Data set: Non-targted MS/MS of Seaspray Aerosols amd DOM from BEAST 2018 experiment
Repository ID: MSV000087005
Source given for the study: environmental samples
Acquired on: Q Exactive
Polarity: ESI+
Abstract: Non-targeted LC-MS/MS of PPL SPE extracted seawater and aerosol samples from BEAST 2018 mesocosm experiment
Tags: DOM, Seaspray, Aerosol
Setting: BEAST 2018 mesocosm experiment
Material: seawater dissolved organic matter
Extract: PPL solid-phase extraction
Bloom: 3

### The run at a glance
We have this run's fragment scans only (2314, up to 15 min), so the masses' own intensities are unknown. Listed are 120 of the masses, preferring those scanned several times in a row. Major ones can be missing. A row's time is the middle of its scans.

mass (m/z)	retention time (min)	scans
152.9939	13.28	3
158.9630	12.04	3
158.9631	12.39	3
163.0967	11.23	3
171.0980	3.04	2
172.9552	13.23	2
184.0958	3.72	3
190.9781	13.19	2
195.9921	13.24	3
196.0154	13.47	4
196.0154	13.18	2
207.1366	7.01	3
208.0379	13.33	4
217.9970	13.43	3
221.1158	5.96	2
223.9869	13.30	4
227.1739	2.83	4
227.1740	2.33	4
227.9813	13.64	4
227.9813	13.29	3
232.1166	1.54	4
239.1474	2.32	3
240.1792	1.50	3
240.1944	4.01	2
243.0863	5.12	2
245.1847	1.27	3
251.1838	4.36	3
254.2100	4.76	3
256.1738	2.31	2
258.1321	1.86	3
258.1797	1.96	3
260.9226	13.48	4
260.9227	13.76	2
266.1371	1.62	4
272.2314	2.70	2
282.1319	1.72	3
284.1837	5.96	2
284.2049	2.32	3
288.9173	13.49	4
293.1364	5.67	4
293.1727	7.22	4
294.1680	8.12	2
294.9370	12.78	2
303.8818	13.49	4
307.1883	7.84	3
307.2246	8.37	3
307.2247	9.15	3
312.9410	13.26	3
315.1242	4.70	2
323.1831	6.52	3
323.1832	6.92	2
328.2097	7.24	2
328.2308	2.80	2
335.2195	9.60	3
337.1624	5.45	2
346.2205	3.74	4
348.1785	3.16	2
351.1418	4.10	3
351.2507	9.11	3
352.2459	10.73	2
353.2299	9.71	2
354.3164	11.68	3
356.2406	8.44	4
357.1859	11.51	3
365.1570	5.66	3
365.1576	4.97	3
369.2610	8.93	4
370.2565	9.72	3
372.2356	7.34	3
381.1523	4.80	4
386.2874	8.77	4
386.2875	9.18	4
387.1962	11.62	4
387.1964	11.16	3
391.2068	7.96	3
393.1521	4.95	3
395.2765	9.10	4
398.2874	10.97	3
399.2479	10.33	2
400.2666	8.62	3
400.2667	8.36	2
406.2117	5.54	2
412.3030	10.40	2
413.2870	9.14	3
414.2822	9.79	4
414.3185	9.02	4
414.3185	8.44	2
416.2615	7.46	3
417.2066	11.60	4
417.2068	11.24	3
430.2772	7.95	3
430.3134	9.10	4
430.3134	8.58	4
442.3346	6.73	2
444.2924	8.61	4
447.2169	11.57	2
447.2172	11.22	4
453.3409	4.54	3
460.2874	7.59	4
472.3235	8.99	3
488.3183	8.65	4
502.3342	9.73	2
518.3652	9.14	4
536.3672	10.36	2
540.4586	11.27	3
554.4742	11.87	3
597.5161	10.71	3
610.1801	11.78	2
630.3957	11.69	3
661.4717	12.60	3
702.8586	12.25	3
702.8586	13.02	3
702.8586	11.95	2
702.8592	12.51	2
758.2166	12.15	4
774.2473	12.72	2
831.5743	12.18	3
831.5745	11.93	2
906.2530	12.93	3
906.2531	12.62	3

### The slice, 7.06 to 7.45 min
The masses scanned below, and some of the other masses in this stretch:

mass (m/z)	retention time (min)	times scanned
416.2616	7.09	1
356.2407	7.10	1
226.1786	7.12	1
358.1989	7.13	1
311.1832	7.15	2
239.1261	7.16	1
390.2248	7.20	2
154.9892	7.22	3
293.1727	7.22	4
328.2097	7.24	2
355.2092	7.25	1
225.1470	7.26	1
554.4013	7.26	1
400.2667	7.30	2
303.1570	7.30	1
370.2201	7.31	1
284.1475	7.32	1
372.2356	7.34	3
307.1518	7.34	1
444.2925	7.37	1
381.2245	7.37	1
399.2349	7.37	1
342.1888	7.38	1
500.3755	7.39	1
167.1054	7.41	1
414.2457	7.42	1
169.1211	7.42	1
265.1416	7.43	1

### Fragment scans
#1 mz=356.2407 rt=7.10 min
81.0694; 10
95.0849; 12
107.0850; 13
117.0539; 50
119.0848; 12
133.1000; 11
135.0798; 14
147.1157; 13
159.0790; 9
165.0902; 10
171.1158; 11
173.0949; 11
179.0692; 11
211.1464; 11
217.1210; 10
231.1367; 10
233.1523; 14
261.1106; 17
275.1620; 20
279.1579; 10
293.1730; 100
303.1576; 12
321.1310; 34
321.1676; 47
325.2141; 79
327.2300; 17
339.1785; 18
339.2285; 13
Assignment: Best ion formula, uncertain: C19H34NO5+. This spectrum alone may not be enough to confirm it. (p = 0.69)

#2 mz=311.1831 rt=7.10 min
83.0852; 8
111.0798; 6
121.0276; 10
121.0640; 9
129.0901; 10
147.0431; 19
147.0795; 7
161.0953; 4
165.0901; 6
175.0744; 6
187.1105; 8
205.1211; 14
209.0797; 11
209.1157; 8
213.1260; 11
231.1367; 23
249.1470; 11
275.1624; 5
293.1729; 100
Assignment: Assigned ions: 293.1729 C17H25O4+, 231.1367 C15H19O2+. The ion is C17H27O5+. (p = 1.00)

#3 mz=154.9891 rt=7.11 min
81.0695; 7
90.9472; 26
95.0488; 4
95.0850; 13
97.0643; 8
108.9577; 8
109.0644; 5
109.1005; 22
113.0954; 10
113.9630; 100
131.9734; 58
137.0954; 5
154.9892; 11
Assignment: Likely iron adduct ion: FeC4H7N2O+. (p = 0.92)

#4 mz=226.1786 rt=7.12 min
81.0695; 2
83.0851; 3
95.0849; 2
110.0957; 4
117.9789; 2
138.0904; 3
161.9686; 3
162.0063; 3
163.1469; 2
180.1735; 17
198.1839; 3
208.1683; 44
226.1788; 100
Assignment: Peaks explained: 208.1683 C13H22NO+, 180.1735 C12H22N+. The ion is C13H24NO2+. (p = 0.99)

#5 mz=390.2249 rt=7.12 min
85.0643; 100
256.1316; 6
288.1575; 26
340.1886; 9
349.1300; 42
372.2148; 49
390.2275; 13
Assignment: Fragments: 372.2148 C22H30NO4+, 85.0643 C5H9O+. The ion is C22H32NO5+. (p = 1.00)

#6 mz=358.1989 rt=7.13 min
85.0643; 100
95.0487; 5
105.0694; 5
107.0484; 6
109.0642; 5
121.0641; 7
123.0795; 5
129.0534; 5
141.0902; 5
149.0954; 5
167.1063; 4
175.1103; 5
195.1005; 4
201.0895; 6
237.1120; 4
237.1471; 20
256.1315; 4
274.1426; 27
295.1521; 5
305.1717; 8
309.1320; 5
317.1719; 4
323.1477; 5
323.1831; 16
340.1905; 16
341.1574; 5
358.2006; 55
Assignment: Best ion formula, uncertain: C21H28NO4+. (p = 0.84)

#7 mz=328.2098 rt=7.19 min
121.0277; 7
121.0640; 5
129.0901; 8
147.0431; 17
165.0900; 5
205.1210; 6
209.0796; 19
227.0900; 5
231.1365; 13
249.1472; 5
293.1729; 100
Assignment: Fragment formulas: 293.1729 C17H25O4+, 231.1365 C15H19O2+, 227.0900 C11H15O5+, 147.0431 C9H7O2+, 129.0901 C7H13O2+, 121.0277 C7H5O2+. Likely formula C17H26O5 ([M+NH4]+, ion C17H30NO5+). (p = 0.97) Likely class: Organooxygen compounds.

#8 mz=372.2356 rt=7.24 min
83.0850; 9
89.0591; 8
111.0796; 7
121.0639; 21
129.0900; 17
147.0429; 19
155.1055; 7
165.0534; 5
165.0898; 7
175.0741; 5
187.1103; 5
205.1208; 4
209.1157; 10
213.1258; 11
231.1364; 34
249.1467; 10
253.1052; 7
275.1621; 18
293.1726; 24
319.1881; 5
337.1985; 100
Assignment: Likely formula C19H30O6 ([M+NH4]+, ion C19H34NO6+). (p = 0.95) Likely class: Organooxygen compounds.

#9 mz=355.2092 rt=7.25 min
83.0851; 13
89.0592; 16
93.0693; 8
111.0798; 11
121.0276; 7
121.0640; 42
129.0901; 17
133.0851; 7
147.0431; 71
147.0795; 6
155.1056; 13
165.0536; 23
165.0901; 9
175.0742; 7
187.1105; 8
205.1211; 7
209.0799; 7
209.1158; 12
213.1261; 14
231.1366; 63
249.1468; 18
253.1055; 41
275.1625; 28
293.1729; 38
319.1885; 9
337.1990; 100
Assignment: Fragments: 337.1990 C19H29O5+, 293.1729 C17H25O4+, 275.1625 C17H23O3+, 253.1055 C13H17O5+, 147.0431 C9H7O2+, 121.0640 C8H9O+. The ion is C19H31O6+. (p = 0.98) Likely class: Organooxygen compounds.

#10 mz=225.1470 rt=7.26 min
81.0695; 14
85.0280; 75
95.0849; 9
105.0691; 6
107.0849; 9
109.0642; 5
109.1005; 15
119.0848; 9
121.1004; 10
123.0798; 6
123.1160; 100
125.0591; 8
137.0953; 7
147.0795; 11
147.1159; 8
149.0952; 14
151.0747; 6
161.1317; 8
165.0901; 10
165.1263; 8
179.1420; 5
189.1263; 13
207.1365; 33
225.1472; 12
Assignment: Fragment formulas: 123.1160 C9H15+, 85.0280 C4H5O2+. The ion is C13H21O3+. (p = 1.00)

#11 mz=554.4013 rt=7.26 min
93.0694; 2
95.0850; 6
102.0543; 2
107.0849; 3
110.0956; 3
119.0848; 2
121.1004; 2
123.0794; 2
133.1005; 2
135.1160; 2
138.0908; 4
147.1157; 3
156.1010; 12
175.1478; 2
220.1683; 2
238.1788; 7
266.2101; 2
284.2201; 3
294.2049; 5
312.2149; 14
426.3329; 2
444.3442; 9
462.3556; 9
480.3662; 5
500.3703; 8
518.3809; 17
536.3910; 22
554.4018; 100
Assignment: The ion is C31H56NO7+. (p = 0.91)

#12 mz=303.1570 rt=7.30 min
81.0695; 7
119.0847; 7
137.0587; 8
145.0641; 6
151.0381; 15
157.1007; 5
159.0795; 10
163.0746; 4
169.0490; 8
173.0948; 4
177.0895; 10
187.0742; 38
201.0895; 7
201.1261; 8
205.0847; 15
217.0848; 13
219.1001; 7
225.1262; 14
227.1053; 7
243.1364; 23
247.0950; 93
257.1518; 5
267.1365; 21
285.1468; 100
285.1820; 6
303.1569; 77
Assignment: The ion is C18H23O4+. (p = 1.00)

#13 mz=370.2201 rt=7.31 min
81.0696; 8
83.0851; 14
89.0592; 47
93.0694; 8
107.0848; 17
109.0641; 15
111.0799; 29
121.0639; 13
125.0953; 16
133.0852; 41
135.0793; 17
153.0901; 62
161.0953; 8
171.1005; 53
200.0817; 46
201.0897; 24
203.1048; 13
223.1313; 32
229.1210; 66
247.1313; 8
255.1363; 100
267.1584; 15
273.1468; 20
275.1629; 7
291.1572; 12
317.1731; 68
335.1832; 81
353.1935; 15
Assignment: Likely formula C19H28O6 ([M+NH4]+, ion C19H32NO6+). (p = 0.95)

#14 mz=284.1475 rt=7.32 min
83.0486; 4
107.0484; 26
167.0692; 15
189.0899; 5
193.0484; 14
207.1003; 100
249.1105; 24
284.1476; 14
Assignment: Fragments: 249.1105 C14H17O4+, 207.1003 C12H15O3+, 167.0692 C9H11O3+, 107.0484 C7H7O+. Likely formula C14H18O5 ([M+NH4]+, ion C14H22NO5+). (p = 0.98)

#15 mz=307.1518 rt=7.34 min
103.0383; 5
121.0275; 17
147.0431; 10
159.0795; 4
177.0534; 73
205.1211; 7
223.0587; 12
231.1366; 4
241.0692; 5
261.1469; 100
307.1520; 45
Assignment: Fragments: 261.1469 C16H21O3+, 223.0587 C11H11O5+, 205.1211 C13H17O2+, 177.0534 C10H9O3+, 147.0431 C9H7O2+, 121.0275 C7H5O2+. The ion is C17H23O5+. (p = 0.99)

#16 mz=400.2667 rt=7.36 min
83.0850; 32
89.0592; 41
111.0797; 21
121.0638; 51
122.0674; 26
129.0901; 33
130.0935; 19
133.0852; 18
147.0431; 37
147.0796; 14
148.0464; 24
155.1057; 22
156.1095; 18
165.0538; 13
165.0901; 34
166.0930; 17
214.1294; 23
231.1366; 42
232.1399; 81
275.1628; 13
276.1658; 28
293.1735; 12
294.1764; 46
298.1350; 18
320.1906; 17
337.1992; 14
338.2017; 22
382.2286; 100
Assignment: Assigned product ions: 165.0901 C10H13O2+, 147.0431 C9H7O2+, 129.0901 C7H13O2+, 121.0638 C8H9O+. Best ion formula, uncertain: C21H38NO6+. Some main peaks are unassigned, so the spectrum may be mixed.

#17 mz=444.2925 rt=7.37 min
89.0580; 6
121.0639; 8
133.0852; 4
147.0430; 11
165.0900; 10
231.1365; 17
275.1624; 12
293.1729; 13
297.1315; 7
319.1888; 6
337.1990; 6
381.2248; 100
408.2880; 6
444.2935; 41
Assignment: Best ion formula, uncertain: C23H42NO7+. This spectrum alone may not be enough to confirm it. (p = 0.65)

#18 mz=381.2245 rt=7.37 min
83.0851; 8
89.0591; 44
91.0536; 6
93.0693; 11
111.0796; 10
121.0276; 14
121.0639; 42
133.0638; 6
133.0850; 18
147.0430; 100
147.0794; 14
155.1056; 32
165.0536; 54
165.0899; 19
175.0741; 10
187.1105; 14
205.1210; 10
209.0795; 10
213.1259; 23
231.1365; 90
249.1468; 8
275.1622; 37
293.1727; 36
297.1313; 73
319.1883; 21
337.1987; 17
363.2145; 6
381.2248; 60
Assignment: Assigned product ions: 297.1313 C15H21O6+, 275.1622 C17H23O3+, 231.1365 C15H19O2+, 165.0536 C9H9O3+, 147.0430 C9H7O2+, 121.0639 C8H9O+. The ion is C21H33O6+. (p = 0.97)

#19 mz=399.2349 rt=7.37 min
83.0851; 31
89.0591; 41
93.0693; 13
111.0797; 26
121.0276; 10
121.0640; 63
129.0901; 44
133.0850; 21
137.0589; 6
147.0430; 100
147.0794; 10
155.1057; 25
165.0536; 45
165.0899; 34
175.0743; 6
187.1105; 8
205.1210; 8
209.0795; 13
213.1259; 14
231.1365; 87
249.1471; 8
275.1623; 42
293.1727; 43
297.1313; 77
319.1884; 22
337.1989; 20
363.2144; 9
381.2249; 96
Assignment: The ion is C21H35O7+. (p = 0.99) Likely class: Organooxygen compounds.

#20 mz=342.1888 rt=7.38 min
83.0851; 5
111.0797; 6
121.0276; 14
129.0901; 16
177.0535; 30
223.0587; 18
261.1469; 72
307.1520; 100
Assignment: The ion is C17H28NO6+. (p = 1.00)

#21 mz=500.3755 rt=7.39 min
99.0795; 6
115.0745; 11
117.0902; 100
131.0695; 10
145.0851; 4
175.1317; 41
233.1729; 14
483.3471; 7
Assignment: Likely PPG (8), CC(O)COC(C)COC(C)COC(C)COC(C)COC(C)COC(C)COC(C)CO (C24H50O9, [M+NH4]+). (p = 0.76).
Structure candidates for C24H50O9 [M+NH4]+, most likely first:
PPG (8), CC(O)COC(C)COC(C)COC(C)COC(C)COC(C)COC(C)COC(C)CO 0.76
OCCCOCCCOCCCOCCCOCCCOCCCOCCCOCCCO 0.05
CC(O)COC(C)COC(C)COC(C)COCC(C)OCC(C)OCC(C)OCC(C)O 0.04
other 0.15

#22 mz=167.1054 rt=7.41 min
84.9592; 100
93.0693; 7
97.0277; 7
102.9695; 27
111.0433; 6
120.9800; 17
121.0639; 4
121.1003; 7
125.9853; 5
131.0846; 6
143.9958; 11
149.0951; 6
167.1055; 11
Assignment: Peaks explained: 149.0951 C10H13O+, 131.0846 C10H11+, 121.1003 C9H13+, 111.0433 C6H7O2+, 97.0277 C5H5O2+, 93.0693 C7H9+. Best ion formula, uncertain: C10H15O2+. Some main peaks are unassigned, so the spectrum may be mixed.

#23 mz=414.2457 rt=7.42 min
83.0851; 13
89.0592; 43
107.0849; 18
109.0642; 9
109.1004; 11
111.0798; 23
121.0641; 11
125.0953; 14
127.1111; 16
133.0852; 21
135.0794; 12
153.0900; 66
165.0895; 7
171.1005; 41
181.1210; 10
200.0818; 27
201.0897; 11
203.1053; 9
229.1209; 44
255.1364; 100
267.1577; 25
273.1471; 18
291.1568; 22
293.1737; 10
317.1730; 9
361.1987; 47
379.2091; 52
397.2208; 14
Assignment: Mass differences fit H2O + NH3 to 379.2091. Peaks explained: 379.2091 C21H31O6+, 361.1987 C21H29O5+, 153.0900 C9H13O2+. Likely formula C21H32O7 ([M+NH4]+, ion C21H36NO7+). (p = 0.80)

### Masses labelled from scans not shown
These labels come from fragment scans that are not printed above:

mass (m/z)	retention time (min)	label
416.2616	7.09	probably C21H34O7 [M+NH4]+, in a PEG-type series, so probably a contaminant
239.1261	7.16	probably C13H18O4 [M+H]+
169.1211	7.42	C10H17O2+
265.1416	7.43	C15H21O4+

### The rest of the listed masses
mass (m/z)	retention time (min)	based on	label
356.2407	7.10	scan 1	tentatively C19H34NO5+
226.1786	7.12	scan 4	C13H24NO2+
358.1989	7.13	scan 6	tentatively C21H28NO4+
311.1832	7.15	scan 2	C17H27O5+, in a PEG-type series, so probably a contaminant
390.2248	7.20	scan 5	C22H32NO5+
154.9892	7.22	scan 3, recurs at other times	probably an iron adduct ion (perhaps background, or a peak's tail)
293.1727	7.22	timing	probably [M+H-H2O]+ of the molecule that gives 328.2097 (C17H26O5), in a PEG-type series, so probably a contaminant
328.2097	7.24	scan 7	probably C17H26O5 [M+NH4]+, in a PEG-type series, so probably a contaminant
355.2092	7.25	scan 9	C19H31O6+, in a PEG-type series, so probably a contaminant
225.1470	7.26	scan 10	C13H21O3+
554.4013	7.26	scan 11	C31H56NO7+
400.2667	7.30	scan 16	tentatively C21H38NO6+ (the spectrum may be mixed)
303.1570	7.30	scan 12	C18H23O4+
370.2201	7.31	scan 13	probably C19H28O6 [M+NH4]+
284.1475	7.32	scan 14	probably C14H18O5 [M+NH4]+
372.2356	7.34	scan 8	probably C19H30O6 [M+NH4]+, in a PEG-type series, so probably a contaminant
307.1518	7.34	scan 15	C17H23O5+
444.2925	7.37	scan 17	tentatively C23H42NO7+
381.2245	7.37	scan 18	C21H33O6+
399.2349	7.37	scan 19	C21H35O7+, in a PEG-type series, so probably a contaminant
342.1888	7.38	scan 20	C17H28NO6+, in a PEG-type series, so probably a contaminant
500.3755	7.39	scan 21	likely PPG (8), C24H50O9 [M+NH4]+, usually a lab contaminant
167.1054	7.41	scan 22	tentatively C10H15O2+ (the spectrum may be mixed)
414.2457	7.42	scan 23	probably C21H32O7 [M+NH4]+

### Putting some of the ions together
- At 7.24 min, 2 masses probably come from one molecule, C17H26O5, in a PEG-type series, so probably a contaminant: 328.2097 [M+NH4]+ and 293.1727 [M+H-H2O]+.